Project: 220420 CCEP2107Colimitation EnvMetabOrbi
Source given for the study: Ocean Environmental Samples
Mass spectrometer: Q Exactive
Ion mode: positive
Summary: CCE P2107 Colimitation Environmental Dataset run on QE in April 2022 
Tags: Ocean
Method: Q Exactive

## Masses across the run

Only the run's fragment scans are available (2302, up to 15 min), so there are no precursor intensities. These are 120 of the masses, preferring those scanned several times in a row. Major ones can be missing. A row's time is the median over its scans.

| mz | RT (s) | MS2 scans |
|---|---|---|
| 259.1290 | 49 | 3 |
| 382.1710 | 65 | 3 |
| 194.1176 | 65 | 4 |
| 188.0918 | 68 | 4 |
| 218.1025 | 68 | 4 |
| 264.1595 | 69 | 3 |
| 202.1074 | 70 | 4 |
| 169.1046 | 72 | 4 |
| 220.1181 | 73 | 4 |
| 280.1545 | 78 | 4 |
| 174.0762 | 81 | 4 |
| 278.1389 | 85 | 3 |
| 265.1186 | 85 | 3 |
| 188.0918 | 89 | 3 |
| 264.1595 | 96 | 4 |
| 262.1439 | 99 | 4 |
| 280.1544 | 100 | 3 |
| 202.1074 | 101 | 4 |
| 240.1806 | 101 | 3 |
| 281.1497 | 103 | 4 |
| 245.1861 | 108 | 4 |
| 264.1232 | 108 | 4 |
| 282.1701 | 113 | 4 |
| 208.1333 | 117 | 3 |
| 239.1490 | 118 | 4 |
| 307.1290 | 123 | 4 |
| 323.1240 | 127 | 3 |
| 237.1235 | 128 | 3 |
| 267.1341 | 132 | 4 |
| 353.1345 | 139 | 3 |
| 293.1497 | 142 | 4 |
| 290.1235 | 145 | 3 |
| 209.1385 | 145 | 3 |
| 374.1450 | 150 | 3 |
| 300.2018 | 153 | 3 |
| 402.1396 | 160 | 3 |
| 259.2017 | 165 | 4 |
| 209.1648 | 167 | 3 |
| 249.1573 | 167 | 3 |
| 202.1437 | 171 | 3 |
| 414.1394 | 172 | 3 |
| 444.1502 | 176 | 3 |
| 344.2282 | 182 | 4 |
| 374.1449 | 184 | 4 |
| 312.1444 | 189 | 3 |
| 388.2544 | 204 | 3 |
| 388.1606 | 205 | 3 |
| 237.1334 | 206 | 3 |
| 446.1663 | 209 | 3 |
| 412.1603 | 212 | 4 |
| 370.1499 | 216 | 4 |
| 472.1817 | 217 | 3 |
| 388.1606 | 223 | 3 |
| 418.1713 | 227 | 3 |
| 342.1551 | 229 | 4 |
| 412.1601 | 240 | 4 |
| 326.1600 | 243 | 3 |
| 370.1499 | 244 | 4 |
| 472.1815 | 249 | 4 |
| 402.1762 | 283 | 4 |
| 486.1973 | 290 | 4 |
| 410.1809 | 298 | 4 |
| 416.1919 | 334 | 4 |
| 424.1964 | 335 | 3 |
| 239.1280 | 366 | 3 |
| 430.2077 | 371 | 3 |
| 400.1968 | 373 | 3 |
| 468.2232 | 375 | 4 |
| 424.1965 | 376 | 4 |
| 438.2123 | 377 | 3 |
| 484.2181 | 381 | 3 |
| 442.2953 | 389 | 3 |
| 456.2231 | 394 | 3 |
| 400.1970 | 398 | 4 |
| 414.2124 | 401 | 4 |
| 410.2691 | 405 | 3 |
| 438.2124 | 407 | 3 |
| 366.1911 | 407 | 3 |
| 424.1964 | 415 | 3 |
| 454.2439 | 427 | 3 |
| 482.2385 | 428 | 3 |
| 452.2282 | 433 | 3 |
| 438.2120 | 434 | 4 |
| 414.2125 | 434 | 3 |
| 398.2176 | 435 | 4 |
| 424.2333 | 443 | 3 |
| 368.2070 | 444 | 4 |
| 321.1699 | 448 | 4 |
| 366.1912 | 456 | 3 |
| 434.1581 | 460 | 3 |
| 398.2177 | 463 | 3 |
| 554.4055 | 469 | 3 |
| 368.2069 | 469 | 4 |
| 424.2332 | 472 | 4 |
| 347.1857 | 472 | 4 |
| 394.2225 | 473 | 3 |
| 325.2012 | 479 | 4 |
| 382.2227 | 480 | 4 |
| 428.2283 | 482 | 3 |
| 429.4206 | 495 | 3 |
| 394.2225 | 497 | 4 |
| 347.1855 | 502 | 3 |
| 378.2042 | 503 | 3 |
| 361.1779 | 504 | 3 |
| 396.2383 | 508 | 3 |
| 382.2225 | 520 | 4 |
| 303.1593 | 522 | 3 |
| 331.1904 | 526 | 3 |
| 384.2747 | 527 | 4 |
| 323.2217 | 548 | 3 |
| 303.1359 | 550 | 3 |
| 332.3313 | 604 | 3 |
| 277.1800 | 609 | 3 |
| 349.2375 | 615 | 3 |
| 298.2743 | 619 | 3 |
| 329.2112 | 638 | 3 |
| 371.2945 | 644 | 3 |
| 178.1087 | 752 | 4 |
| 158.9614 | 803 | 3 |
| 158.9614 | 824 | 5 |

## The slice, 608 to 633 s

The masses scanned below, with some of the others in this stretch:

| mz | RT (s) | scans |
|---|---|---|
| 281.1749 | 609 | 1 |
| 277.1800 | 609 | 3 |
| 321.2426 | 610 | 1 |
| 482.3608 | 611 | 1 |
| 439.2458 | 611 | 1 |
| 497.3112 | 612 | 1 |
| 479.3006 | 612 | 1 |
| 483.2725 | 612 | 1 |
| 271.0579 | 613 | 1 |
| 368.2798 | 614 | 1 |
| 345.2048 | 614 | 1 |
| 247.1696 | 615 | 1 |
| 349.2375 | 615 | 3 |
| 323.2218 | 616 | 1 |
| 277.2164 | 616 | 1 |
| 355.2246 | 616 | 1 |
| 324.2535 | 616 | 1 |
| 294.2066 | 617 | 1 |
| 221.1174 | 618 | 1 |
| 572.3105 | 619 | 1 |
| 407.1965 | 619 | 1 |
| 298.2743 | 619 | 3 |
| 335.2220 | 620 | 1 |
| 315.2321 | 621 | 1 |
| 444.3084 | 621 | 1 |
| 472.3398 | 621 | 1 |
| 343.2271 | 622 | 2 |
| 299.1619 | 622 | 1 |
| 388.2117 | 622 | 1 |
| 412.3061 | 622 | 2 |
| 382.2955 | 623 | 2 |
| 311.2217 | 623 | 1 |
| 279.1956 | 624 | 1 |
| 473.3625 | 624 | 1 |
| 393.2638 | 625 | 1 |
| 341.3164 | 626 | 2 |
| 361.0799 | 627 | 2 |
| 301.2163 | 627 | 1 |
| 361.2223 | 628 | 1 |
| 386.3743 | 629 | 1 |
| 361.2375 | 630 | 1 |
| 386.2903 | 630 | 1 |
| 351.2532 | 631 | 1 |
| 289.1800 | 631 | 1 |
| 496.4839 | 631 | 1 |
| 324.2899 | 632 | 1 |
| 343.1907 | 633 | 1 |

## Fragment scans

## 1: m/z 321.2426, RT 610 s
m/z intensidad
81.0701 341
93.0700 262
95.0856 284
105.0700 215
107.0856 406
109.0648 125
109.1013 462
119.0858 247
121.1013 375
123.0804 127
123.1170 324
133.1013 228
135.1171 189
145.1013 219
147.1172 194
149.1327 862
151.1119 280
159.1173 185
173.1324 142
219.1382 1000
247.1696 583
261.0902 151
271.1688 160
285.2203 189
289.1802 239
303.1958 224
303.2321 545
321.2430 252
C20H33O3+; most likely C20H32O3 as [M+H]+. No structure assigned. Confidence 0.81. Likely class: Prenol lipids.
Annotated peaks: 81.0701: C6H9+; 93.0700: C7H9+; 95.0856: C7H11+; 105.0700: C8H9+; 107.0856: C8H11+; 109.0648: C7H9O+; 109.1013: C8H13+; 119.0858: C9H11+; 121.1013: C9H13+; 123.0804: C8H11O+ (C12H22O2 lost); 123.1170: C9H15+ (C11H18O3 lost); 133.1013: C10H13+ (C10H20O3 lost); 135.1171: C10H15+ (C10H18O3 lost); 145.1013: C11H13+ (C9H20O3 lost); 147.1172: C11H15+ (C9H18O3 lost); 149.1327: C11H17+ (C9H16O3 lost); 151.1119: C10H15O+ (C10H18O2 lost); 159.1173: C12H15+ (C8H18O3 lost); 173.1324: C13H17+ (C7H16O3 lost); 219.1382: C14H19O2+ (C6H14O lost); 247.1696: C16H23O2+ (C4H10O lost); 303.2321: C20H31O2+ (H2O lost); 321.2430: C20H33O3+ (precursor)

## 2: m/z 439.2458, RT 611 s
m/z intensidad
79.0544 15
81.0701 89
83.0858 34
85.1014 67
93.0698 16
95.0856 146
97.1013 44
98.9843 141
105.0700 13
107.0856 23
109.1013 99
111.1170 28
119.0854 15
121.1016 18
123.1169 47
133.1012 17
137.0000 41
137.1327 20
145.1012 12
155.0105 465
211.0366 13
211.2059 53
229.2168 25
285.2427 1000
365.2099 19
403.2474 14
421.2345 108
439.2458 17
The ion is C20H40O8P+. Confidence 0.97. Likely class: Glycerophospholipids.
Annotated peaks: 81.0701: C6H9+; 85.1014: C6H13+; 95.0856: C7H11+; 97.1013: C7H13+; 98.9843: H4O4P+; 109.1013: C8H13+; 123.1169: C9H15+; 137.0000: C3H6O4P+; 155.0105: C3H8O5P+; 211.2059: C14H27O+; 285.2427: C17H33O3+ (C3H7O5P lost); 421.2345: C20H38O7P+ (H2O lost); 439.2458: C20H40O8P+ (precursor)

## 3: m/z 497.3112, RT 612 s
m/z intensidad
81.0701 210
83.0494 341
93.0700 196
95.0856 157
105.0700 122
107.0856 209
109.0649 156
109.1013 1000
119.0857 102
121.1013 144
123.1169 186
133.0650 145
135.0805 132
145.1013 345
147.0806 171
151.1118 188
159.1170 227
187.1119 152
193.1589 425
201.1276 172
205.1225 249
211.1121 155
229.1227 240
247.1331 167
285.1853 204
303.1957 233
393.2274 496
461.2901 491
The ion is C27H45O8+. Confidence 0.98.
Annotated peaks: 81.0701: C6H9+; 83.0494: C5H7O+; 93.0700: C7H9+; 95.0856: C7H11+; 105.0700: C8H9+; 107.0856: C8H11+; 109.0649: C7H9O+; 109.1013: C8H13+; 119.0857: C9H11+; 121.1013: C9H13+; 123.1169: C9H15+; 133.0650: C9H9O+; 135.0805: C9H11O+; 145.1013: C11H13+; 147.0806: C10H11O+; 151.1118: C10H15O+; 159.1170: C12H15+; 187.1119: C13H15O+; 193.1589: C13H21O+; 201.1276: C14H17O+; 205.1225: C13H17O2+; 211.1121: C15H15O+; 229.1227: C15H17O2+; 247.1331: C15H19O3+; 303.1957: C19H27O3+ (C8H18O5 lost); 393.2274: C22H33O6+ (C5H12O2 lost); 461.2901: C27H41O6+ (2 H2O lost)

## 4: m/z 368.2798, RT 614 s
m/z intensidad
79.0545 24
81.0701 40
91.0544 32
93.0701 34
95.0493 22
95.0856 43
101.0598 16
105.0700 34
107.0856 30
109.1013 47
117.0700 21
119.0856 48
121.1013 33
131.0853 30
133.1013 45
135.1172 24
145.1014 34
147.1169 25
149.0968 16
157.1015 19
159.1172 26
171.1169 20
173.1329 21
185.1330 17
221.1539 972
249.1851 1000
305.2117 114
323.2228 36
The ion is C21H38NO4+. Confidence 1.00.
Annotated peaks: 81.0701: C6H9+; 95.0856: C7H11+; 109.1013: C8H13+; 119.0856: C9H11+; 133.1013: C10H13+; 221.1539: C14H21O2+ (C7H17NO2 lost); 249.1851: C16H25O2+ (C5H13NO2 lost); 305.2117: C19H29O3+

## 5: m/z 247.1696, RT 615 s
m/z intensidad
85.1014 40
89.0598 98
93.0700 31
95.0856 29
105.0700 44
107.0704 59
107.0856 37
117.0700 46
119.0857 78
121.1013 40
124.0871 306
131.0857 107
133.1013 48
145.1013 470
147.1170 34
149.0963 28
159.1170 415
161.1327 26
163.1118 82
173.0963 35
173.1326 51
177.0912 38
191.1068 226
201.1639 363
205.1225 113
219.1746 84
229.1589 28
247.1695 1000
The ion is C16H23O2+. Confidence 1.00.
Annotated peaks: 85.1014: C6H13+ (C10H10O2 lost); 93.0700: C7H9+ (C9H14O2 lost); 95.0856: C7H11+ (C9H12O2 lost); 105.0700: C8H9+ (C8H14O2 lost); 107.0856: C8H11+ (C8H12O2 lost); 117.0700: C9H9+ (C7H14O2 lost); 119.0857: C9H11+ (C7H12O2 lost); 121.1013: C9H13+ (C7H10O2 lost); 131.0857: C10H11+ (C6H12O2 lost); 133.1013: C10H13+ (C6H10O2 lost); 145.1013: C11H13+ (C5H10O2 lost); 147.1170: C11H15+ (C5H8O2 lost); 149.0963: C10H13O+ (C6H10O lost); 159.1170: C12H15+ (C4H8O2 lost); 161.1327: C12H17+ (C4H6O2 lost); 163.1118: C11H15O+ (C5H8O lost); 173.0963: C12H13O+ (C4H10O lost); 173.1326: C13H17+ (C3H6O2 lost); 177.0912: C11H13O2+ (C5H10 lost); 191.1068: C12H15O2+ (C4H8 lost); 201.1639: C15H21+ (CH2O2 lost); 205.1225: C13H17O2+ (C3H6 lost); 219.1746: C15H23O+ (CO lost); 229.1589: C16H21O+ (H2O lost); 247.1695: C16H23O2+ (precursor)

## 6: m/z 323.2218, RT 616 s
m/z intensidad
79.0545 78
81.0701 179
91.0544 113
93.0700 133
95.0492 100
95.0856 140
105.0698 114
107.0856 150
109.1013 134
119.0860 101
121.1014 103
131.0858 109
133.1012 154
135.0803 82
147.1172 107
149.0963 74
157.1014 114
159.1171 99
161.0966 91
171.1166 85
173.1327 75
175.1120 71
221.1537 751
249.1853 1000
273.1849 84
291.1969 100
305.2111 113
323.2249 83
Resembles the [M+H-H2O]+ spectrum of Walleminone (C=C1CC(O)C(O)C(C)C(=O)CC2C1CC2(C)C, m/z 235.1693); the precursor differs by +C4H8O2. Ion formula C19H31O4+. The formula is firmer than the structure.
Annotated peaks: 79.0545: C6H7+; 81.0701: C6H9+; 91.0544: C7H7+; 93.0700: C7H9+; 95.0856: C7H11+; 105.0698: C8H9+; 107.0856: C8H11+; 109.1013: C8H13+; 119.0860: C9H11+; 121.1014: C9H13+; 131.0858: C10H11+ (C9H20O4 lost); 133.1012: C10H13+ (C9H18O4 lost); 135.0803: C9H11O+ (C10H20O3 lost); 147.1172: C11H15+ (C8H16O4 lost); 157.1014: C12H13+; 159.1171: C12H15+ (C7H16O4 lost); 161.0966: C11H13O+ (C8H18O3 lost); 171.1166: C13H15+; 173.1327: C13H17+ (C6H14O4 lost); 175.1120: C12H15O+ (C7H16O3 lost); 221.1537: C14H21O2+ (C5H10O2 lost); 249.1853: C16H25O2+ (C3H6O2 lost); 305.2111: C19H29O3+ (H2O lost); 323.2249: C19H31O4+ (precursor)

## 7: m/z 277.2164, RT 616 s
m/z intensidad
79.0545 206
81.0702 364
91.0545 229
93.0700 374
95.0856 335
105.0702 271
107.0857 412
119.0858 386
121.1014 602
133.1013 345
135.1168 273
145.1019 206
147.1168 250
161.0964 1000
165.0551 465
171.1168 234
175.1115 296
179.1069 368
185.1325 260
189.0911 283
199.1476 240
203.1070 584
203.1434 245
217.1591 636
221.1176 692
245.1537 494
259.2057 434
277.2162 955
The ion is C18H29O2+. Confidence 1.00.
Annotated peaks: 79.0545: C6H7+ (C12H22O2 lost); 81.0702: C6H9+ (C12H20O2 lost); 91.0545: C7H7+ (C11H22O2 lost); 93.0700: C7H9+ (C11H20O2 lost); 95.0856: C7H11+ (C11H18O2 lost); 105.0702: C8H9+ (C10H20O2 lost); 107.0857: C8H11+ (C10H18O2 lost); 119.0858: C9H11+ (C9H18O2 lost); 121.1014: C9H13+ (C9H16O2 lost); 133.1013: C10H13+ (C8H16O2 lost); 135.1168: C10H15+ (C8H14O2 lost); 145.1019: C11H13+ (C7H16O2 lost); 147.1168: C11H15+ (C7H14O2 lost); 161.0964: C11H13O+ (C7H16O lost); 175.1115: C12H15O+ (C6H14O lost); 179.1069: C11H15O2+ (C7H14 lost); 199.1476: C15H19+; 203.1434: C14H19O+ (C4H10O lost); 217.1591: C15H21O+ (C3H8O lost); 259.2057: C18H27O+ (H2O lost); 277.2162: C18H29O2+ (precursor)

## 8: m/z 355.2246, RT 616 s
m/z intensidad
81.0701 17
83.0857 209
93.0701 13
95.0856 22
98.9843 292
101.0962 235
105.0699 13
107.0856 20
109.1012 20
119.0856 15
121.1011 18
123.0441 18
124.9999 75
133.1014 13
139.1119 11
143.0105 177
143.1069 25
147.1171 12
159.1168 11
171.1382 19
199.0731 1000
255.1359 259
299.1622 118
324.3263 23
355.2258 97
C16H36O6P+; most likely C16H35O6P as [M+H]+. No structure assigned. Confidence 0.98. Likely class: Organic phosphoric acids and derivatives.
Annotated peaks: 83.0857: C6H11+; 98.9843: H4O4P+; 101.0962: C6H13O+; 124.9999: C2H6O4P+; 143.0105: C2H8O5P+; 199.0731: C6H16O5P+ (C10H20O lost); 255.1359: C10H24O5P+ (C6H12O lost); 299.1622: C12H28O6P+ (C4H8 lost); 355.2258: C16H36O6P+ (precursor)
Chance of each structure for C16H35O6P [M+H]+: CCCCOCCOP(=O)(OCCCC)OCCOCCCC (in silico), p=22%; not listed, p=78%

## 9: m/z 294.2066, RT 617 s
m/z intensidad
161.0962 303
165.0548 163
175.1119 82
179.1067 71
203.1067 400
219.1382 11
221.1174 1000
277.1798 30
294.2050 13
The ion is C17H28NO3+. Confidence 1.00. Likely class: Benzene and substituted derivatives.
Annotated peaks: 161.0962: C11H13O+ (C6H15NO2 lost); 165.0548: C9H9O3+ (C8H19N lost); 175.1119: C12H15O+ (C5H13NO2 lost); 179.1067: C11H15O2+ (C6H13NO lost); 221.1174: C13H17O3+ (C4H11N lost); 294.2050: C17H28NO3+ (precursor)

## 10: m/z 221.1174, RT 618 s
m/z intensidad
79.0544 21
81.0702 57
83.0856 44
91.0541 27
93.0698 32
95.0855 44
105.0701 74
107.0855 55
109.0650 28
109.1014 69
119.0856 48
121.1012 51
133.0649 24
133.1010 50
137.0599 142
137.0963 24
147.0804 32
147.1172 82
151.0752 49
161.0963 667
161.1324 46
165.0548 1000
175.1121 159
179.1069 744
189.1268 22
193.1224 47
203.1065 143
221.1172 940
The ion is C13H17O3+. Confidence 1.00.
Annotated peaks: 81.0702: C6H9+ (C7H8O3 lost); 83.0856: C6H11+ (C7H6O3 lost); 95.0855: C7H11+ (C6H6O3 lost); 105.0701: C8H9+ (C5H8O3 lost); 107.0855: C8H11+ (C5H6O3 lost); 109.1014: C8H13+ (C5H4O3 lost); 119.0856: C9H11+ (C4H6O3 lost); 121.1012: C9H13+ (C4H4O3 lost); 133.1010: C10H13+ (C3H4O3 lost); 137.0599: C8H9O2+ (C5H8O lost); 147.1172: C11H15+ (C2H2O3 lost); 151.0752: C9H11O2+ (C4H6O lost); 161.0963: C11H13O+ (C2H4O2 lost); 165.0548: C9H9O3+ (C4H8 lost); 175.1121: C12H15O+ (CH2O2 lost); 179.1069: C11H15O2+ (C2H2O lost); 193.1224: C12H17O2+ (CO lost); 203.1065: C13H15O2+ (H2O lost); 221.1172: C13H17O3+ (precursor)

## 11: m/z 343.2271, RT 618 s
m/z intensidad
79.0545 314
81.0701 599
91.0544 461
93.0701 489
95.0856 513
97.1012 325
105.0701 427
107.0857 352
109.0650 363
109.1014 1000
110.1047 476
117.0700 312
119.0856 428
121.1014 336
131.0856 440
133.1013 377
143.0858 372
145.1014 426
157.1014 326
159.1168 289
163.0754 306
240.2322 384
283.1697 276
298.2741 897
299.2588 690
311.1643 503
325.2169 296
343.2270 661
The ion is C22H31O3+. Confidence 1.00.
Annotated peaks: 79.0545: C6H7+; 81.0701: C6H9+; 91.0544: C7H7+; 93.0701: C7H9+; 95.0856: C7H11+; 97.1012: C7H13+; 105.0701: C8H9+; 107.0857: C8H11+; 109.0650: C7H9O+; 109.1014: C8H13+; 117.0700: C9H9+; 119.0856: C9H11+; 121.1014: C9H13+; 131.0856: C10H11+; 133.1013: C10H13+; 143.0858: C11H11+; 145.1014: C11H13+ (C11H18O3 lost); 157.1014: C12H13+ (C10H18O3 lost); 159.1168: C12H15+ (C10H16O3 lost); 163.0754: C10H11O2+ (C12H20O lost); 283.1697: C19H23O2+ (C3H8O lost); 325.2169: C22H29O2+ (H2O lost); 343.2270: C22H31O3+ (precursor)

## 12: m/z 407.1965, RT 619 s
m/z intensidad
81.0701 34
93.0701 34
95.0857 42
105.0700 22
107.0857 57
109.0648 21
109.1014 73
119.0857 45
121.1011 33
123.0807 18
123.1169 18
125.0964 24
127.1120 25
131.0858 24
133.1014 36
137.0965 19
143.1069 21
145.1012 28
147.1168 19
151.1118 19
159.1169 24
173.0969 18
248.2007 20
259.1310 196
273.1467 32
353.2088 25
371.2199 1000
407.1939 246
C21H33ClNaO4+; most likely C21H33ClO4 as [M+Na]+. No structure assigned. Confidence 0.97.
Annotated peaks: 95.0857: C7H11+; 107.0857: C8H11+; 109.1014: C8H13+; 119.0857: C9H11+; 259.1310: C14H20NaO3+ (C7H13ClO lost); 371.2199: C21H32NaO4+ (HCl lost); 407.1939: C21H33ClNaO4+ (precursor)
Chance of each structure for C21H33ClO4 [M+Na]+: O=C(O)CCCC=CCC1C(Cl)CC(O)C1C=CC(O)C1CCCCC1, p=23%; COC(=O)CCCCCCC1C(Cl)CC(O)C1C#CC1(O)CCCCC1, p=9%; not listed, p=68%

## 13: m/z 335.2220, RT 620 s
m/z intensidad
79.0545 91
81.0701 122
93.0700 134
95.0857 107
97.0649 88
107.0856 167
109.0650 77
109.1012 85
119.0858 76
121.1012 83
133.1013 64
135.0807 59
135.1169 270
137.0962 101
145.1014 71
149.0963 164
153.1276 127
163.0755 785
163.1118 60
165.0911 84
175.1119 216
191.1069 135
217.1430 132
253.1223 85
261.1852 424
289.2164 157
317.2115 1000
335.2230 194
The ion is C20H31O4+. Confidence 1.00.
Annotated peaks: 79.0545: C6H7+; 81.0701: C6H9+; 93.0700: C7H9+; 95.0857: C7H11+; 97.0649: C6H9O+; 107.0856: C8H11+; 109.0650: C7H9O+; 109.1012: C8H13+; 119.0858: C9H11+; 121.1012: C9H13+; 133.1013: C10H13+; 135.0807: C9H11O+; 135.1169: C10H15+; 137.0962: C9H13O+ (C11H18O3 lost); 145.1014: C11H13+ (C9H18O4 lost); 149.0963: C10H13O+ (C10H18O3 lost); 153.1276: C10H17O+ (C10H14O3 lost); 163.0755: C10H11O2+ (C10H20O2 lost); 163.1118: C11H15O+ (C9H16O3 lost); 165.0911: C10H13O2+ (C10H18O2 lost); 175.1119: C12H15O+ (C8H16O3 lost); 191.1069: C12H15O2+ (C8H16O2 lost); 217.1430: C11H21O4+ (C9H10 lost); 261.1852: C17H25O2+ (C3H6O2 lost); 289.2164: C19H29O2+ (CH2O2 lost); 317.2115: C20H29O3+ (H2O lost); 335.2230: C20H31O4+ (precursor)

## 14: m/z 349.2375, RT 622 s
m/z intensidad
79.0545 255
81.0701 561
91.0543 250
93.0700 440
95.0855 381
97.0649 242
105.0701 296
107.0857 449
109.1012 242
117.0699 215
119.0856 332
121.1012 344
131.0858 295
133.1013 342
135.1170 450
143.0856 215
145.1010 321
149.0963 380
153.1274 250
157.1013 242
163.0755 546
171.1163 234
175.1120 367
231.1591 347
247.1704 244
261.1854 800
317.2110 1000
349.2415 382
The ion is C21H33O4+. Confidence 0.99.
Annotated peaks: 79.0545: C6H7+; 81.0701: C6H9+; 91.0543: C7H7+; 93.0700: C7H9+; 95.0855: C7H11+; 97.0649: C6H9O+; 105.0701: C8H9+; 107.0857: C8H11+; 109.1012: C8H13+; 117.0699: C9H9+; 119.0856: C9H11+; 121.1012: C9H13+; 131.0858: C10H11+; 133.1013: C10H13+; 135.1170: C10H15+; 143.0856: C11H11+; 145.1010: C11H13+; 149.0963: C10H13O+; 153.1274: C10H17O+ (C11H16O3 lost); 157.1013: C12H13+ (C9H20O4 lost); 163.0755: C10H11O2+ (C11H22O2 lost); 171.1163: C13H15+ (C8H18O4 lost); 175.1120: C12H15O+ (C9H18O3 lost); 231.1591: C12H23O4+ (C9H10 lost); 247.1704: C16H23O2+ (C5H10O2 lost); 261.1854: C17H25O2+ (C4H8O2 lost); 317.2110: C20H29O3+ (CH4O lost); 349.2415: C21H33O4+ (precursor)

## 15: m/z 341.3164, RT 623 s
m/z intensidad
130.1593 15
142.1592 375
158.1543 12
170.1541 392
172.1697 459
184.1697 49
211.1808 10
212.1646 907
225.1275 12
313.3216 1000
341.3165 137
C20H41N2O2+; most likely C20H40N2O2 as [M+H]+. No structure assigned. Confidence 0.99.
Annotated peaks: 142.1592: C9H20N+ (C11H21NO2 lost); 170.1541: C10H20NO+ (C10H21NO lost); 172.1697: C10H22NO+ (C10H19NO lost); 184.1697: C11H22NO+ (C9H19NO lost); 212.1646: C12H22NO2+ (C8H19N lost); 313.3216: C19H41N2O+ (CO lost); 341.3165: C20H41N2O2+ (precursor)

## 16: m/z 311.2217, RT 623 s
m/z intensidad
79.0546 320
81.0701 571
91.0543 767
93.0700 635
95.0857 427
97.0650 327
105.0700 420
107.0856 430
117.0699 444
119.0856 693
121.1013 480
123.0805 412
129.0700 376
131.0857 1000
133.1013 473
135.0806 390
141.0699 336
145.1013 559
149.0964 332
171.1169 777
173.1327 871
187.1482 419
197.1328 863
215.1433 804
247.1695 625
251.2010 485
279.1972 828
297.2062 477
The ion is C18H31O4+. Confidence 1.00.
Annotated peaks: 79.0546: C6H7+; 81.0701: C6H9+; 91.0543: C7H7+; 93.0700: C7H9+; 95.0857: C7H11+; 97.0650: C6H9O+; 105.0700: C8H9+; 107.0856: C8H11+; 117.0699: C9H9+; 119.0856: C9H11+ (C9H20O4 lost); 121.1013: C9H13+ (C9H18O4 lost); 123.0805: C8H11O+ (C10H20O3 lost); 129.0700: C10H9+; 131.0857: C10H11+; 133.1013: C10H13+ (C8H18O4 lost); 135.0806: C9H11O+ (C9H20O3 lost); 141.0699: C11H9+; 145.1013: C11H13+; 149.0964: C10H13O+ (C8H18O3 lost); 171.1169: C13H15+; 197.1328: C15H17+; 215.1433: C15H19O+; 247.1695: C16H23O2+; 251.2010: C16H27O2+ (C2H4O2 lost); 297.2062: C17H29O4+ (CH2 lost)

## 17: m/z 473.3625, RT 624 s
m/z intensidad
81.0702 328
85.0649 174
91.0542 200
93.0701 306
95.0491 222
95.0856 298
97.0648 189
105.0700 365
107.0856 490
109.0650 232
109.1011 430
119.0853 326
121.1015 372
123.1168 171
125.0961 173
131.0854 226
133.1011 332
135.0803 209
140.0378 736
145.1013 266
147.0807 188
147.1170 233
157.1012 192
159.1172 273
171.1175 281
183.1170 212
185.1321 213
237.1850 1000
The ion is C30H49O4+. Confidence 1.00.
Annotated peaks: 81.0702: C6H9+; 85.0649: C5H9O+; 91.0542: C7H7+; 93.0701: C7H9+; 95.0491: C6H7O+; 95.0856: C7H11+; 97.0648: C6H9O+; 105.0700: C8H9+; 107.0856: C8H11+; 109.0650: C7H9O+; 109.1011: C8H13+; 119.0853: C9H11+; 121.1015: C9H13+; 123.1168: C9H15+; 125.0961: C8H13O+; 131.0854: C10H11+; 133.1011: C10H13+; 135.0803: C9H11O+; 145.1013: C11H13+; 147.0807: C10H11O+; 147.1170: C11H15+; 157.1012: C12H13+; 159.1172: C12H15+; 171.1175: C13H15+; 183.1170: C14H15+; 185.1321: C14H17+; 237.1850: C15H25O2+

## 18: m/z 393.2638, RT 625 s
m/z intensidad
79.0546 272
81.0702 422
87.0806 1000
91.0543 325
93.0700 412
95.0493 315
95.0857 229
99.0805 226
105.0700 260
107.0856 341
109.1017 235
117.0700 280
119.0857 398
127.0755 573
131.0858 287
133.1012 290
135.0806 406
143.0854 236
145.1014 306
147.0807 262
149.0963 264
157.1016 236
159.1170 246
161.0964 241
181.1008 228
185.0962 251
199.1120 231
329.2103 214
The ion is C23H37O5+. Confidence 1.00.
Annotated peaks: 79.0546: C6H7+; 81.0702: C6H9+; 87.0806: C5H11O+; 91.0543: C7H7+; 93.0700: C7H9+; 95.0493: C6H7O+; 95.0857: C7H11+; 99.0805: C6H11O+; 105.0700: C8H9+; 107.0856: C8H11+; 109.1017: C8H13+; 117.0700: C9H9+; 119.0857: C9H11+; 127.0755: C7H11O2+; 131.0858: C10H11+; 133.1012: C10H13+; 135.0806: C9H11O+; 143.0854: C11H11+; 145.1014: C11H13+; 147.0807: C10H11O+; 149.0963: C10H13O+; 157.1016: C12H13+; 159.1170: C12H15+; 161.0964: C11H13O+; 181.1008: C14H13+; 185.0962: C13H13O+; 199.1120: C14H15O+

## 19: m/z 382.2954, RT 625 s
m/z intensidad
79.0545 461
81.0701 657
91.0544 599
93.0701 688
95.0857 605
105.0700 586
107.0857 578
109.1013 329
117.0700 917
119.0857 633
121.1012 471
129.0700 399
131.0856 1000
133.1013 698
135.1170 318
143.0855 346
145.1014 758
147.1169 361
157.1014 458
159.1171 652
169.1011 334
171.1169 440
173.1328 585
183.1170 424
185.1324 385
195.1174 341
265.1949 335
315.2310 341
The ion is C22H40NO4+. Confidence 0.98.
Annotated peaks: 79.0545: C6H7+; 81.0701: C6H9+; 91.0544: C7H7+; 93.0701: C7H9+; 95.0857: C7H11+; 105.0700: C8H9+; 107.0857: C8H11+; 109.1013: C8H13+; 117.0700: C9H9+; 119.0857: C9H11+; 121.1012: C9H13+; 129.0700: C10H9+; 131.0856: C10H11+; 133.1013: C10H13+; 135.1170: C10H15+; 143.0855: C11H11+; 145.1014: C11H13+; 147.1169: C11H15+; 157.1014: C12H13+; 159.1171: C12H15+; 169.1011: C13H13+; 171.1169: C13H15+; 173.1328: C13H17+; 183.1170: C14H15+; 185.1324: C14H17+; 195.1174: C15H15+; 265.1949: C20H25+

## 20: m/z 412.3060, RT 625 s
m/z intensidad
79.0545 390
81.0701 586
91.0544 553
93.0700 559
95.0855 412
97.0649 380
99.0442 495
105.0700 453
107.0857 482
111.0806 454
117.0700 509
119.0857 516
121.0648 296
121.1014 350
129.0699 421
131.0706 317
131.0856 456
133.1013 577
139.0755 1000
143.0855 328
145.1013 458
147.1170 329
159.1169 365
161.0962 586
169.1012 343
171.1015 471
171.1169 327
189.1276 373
The ion is C23H42NO5+. Confidence 0.97.
Annotated peaks: 79.0545: C6H7+; 81.0701: C6H9+; 91.0544: C7H7+; 93.0700: C7H9+; 95.0855: C7H11+; 97.0649: C6H9O+; 99.0442: C5H7O2+; 105.0700: C8H9+; 107.0857: C8H11+; 111.0806: C7H11O+; 117.0700: C9H9+; 119.0857: C9H11+; 121.0648: C8H9O+; 121.1014: C9H13+; 129.0699: C10H9+; 131.0706: C6H11O3+; 131.0856: C10H11+; 133.1013: C10H13+; 139.0755: C8H11O2+; 143.0855: C11H11+; 145.1013: C11H13+; 147.1170: C11H15+; 159.1169: C12H15+; 161.0962: C11H13O+; 169.1012: C13H13+; 171.1015: C9H15O3+; 171.1169: C13H15+; 189.1276: C13H17O+

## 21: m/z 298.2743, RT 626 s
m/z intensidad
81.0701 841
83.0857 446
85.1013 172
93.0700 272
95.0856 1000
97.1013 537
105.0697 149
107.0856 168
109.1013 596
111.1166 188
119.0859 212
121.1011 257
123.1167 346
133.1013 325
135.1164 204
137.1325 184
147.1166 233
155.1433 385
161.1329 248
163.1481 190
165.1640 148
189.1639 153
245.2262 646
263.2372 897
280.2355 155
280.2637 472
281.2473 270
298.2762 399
The ion is C18H36NO2+. Confidence 1.00. Likely class: Fatty Acyls.
Annotated peaks: 81.0701: C6H9+; 83.0857: C6H11+; 85.1013: C6H13+; 93.0700: C7H9+; 95.0856: C7H11+; 97.1013: C7H13+; 105.0697: C8H9+; 107.0856: C8H11+; 109.1013: C8H13+ (C10H23NO2 lost); 111.1166: C8H15+ (C10H21NO2 lost); 119.0859: C9H11+; 121.1011: C9H13+; 123.1167: C9H15+ (C9H21NO2 lost); 133.1013: C10H13+; 135.1164: C10H15+; 137.1325: C10H17+ (C8H19NO2 lost); 147.1166: C11H15+; 155.1433: C10H19O+ (C8H17NO lost); 161.1329: C12H17+; 163.1481: C12H19+; 165.1640: C12H21+ (C6H15NO2 lost); 245.2262: C18H29+ (2 H2O + NH3 lost); 263.2372: C18H31O+ (H2O + NH3 lost); 280.2637: C18H34NO+ (H2O lost); 281.2473: C18H33O2+ (NH3 lost); 298.2762: C18H36NO2+ (precursor)

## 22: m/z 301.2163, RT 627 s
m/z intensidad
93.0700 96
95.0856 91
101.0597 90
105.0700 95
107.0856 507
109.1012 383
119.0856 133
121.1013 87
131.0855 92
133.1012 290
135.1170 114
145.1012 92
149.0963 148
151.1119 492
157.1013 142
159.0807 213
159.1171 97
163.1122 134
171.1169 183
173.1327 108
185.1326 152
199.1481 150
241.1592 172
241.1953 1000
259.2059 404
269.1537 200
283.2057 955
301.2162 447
The ion is C20H29O2+. Confidence 1.00.
Annotated peaks: 93.0700: C7H9+; 95.0856: C7H11+; 101.0597: C5H9O2+; 105.0700: C8H9+ (C12H20O2 lost); 107.0856: C8H11+ (C12H18O2 lost); 109.1012: C8H13+ (C12H16O2 lost); 119.0856: C9H11+ (C11H18O2 lost); 121.1013: C9H13+ (C11H16O2 lost); 131.0855: C10H11+ (C10H18O2 lost); 133.1012: C10H13+ (C10H16O2 lost); 135.1170: C10H15+ (C10H14O2 lost); 145.1012: C11H13+ (C9H16O2 lost); 149.0963: C10H13O+ (C10H16O lost); 151.1119: C10H15O+ (C10H14O lost); 157.1013: C12H13+ (C8H16O2 lost); 159.0807: C11H11O+ (C9H18O lost); 159.1171: C12H15+ (C8H14O2 lost); 163.1122: C11H15O+ (C9H14O lost); 171.1169: C13H15+ (C7H14O2 lost); 173.1327: C13H17+ (C7H12O2 lost); 185.1326: C14H17+ (C6H12O2 lost); 199.1481: C15H19+ (C5H10O2 lost); 241.1592: C17H21O+ (C3H8O lost); 241.1953: C18H25+ (C2H4O2 lost); 259.2059: C18H27O+ (C2H2O lost); 283.2057: C20H27O+ (H2O lost); 301.2162: C20H29O2+ (precursor)

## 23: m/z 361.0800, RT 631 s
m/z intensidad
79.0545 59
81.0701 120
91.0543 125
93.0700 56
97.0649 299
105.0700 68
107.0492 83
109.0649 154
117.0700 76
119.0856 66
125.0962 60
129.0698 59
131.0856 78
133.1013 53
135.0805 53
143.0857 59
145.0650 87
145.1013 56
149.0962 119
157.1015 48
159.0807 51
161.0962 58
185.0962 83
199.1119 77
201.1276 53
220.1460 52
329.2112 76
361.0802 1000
Formula candidates: C19H22BrO2+ 0.64; C13H18N2O8P+ 0.16. If C19H22BrO2+: assigned ions: 201.1276 C14H17O+, 199.1119 C14H15O+, 185.0962 C13H13O+, 161.0962 C11H13O+, 159.0807 C11H11O+, 157.1015 C12H13+, 149.0962 C10H13O+, 145.1013 C11H13+, 145.0650 C10H9O+, 143.0857 C11H11+, 135.0805 C9H11O+, 133.1013 C10H13+, 131.0856 C10H11+, 129.0698 C10H9+, 125.0962 C8H13O+, 119.0856 C9H11+, 117.0700 C9H9+, 109.0649 C7H9O+, 107.0492 C7H7O+, 105.0700 C8H9+, 97.0649 C6H9O+, 93.0700 C7H9+, 91.0543 C7H7+, 81.0701 C6H9+, 79.0545 C6H7+.

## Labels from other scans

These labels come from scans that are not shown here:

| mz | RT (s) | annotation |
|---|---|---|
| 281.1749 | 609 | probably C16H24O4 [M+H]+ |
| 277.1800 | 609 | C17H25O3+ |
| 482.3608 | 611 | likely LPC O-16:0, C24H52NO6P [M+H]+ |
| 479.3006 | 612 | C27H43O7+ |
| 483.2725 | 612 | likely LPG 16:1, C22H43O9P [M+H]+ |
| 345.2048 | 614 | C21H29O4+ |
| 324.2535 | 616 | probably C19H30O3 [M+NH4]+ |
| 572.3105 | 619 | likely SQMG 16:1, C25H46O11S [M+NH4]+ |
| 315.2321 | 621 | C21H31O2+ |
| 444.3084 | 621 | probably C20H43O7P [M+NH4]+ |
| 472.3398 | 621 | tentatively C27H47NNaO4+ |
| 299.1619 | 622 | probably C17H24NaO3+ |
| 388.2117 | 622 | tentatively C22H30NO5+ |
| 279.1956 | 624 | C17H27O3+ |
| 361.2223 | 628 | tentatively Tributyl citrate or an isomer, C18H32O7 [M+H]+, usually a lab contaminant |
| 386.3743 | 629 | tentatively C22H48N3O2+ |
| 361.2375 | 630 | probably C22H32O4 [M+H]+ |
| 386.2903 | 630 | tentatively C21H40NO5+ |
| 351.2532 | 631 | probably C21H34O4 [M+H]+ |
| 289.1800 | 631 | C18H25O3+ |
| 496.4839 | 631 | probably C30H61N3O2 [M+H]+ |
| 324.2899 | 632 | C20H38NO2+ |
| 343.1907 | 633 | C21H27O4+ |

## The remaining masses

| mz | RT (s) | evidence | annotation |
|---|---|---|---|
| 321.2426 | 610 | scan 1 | probably C20H32O3 [M+H]+ |
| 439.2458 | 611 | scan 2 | C20H40O8P+ |
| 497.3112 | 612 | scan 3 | C27H45O8+ |
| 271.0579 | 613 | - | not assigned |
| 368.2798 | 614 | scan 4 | C21H38NO4+ |
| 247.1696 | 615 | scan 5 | C16H23O2+ |
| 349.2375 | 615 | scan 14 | C21H33O4+ |
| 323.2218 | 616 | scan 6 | C19H31O4+ |
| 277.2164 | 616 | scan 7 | C18H29O2+ |
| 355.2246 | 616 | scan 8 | probably C16H35O6P [M+H]+ |
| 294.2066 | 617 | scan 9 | C17H28NO3+ |
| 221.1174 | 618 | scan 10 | C13H17O3+ |
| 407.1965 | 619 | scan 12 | probably C21H33ClO4 [M+Na]+ |
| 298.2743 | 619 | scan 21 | C18H36NO2+ |
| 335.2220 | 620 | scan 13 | C20H31O4+ |
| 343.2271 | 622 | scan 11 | C22H31O3+ |
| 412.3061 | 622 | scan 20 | C23H42NO5+ |
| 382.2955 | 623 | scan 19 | C22H40NO4+ |
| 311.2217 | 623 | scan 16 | C18H31O4+ |
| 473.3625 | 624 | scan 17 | C30H49O4+ |
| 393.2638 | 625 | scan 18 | C23H37O5+ |
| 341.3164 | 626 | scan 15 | probably C20H40N2O2 [M+H]+ |
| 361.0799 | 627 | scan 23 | not assigned |
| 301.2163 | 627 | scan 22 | C20H29O2+ |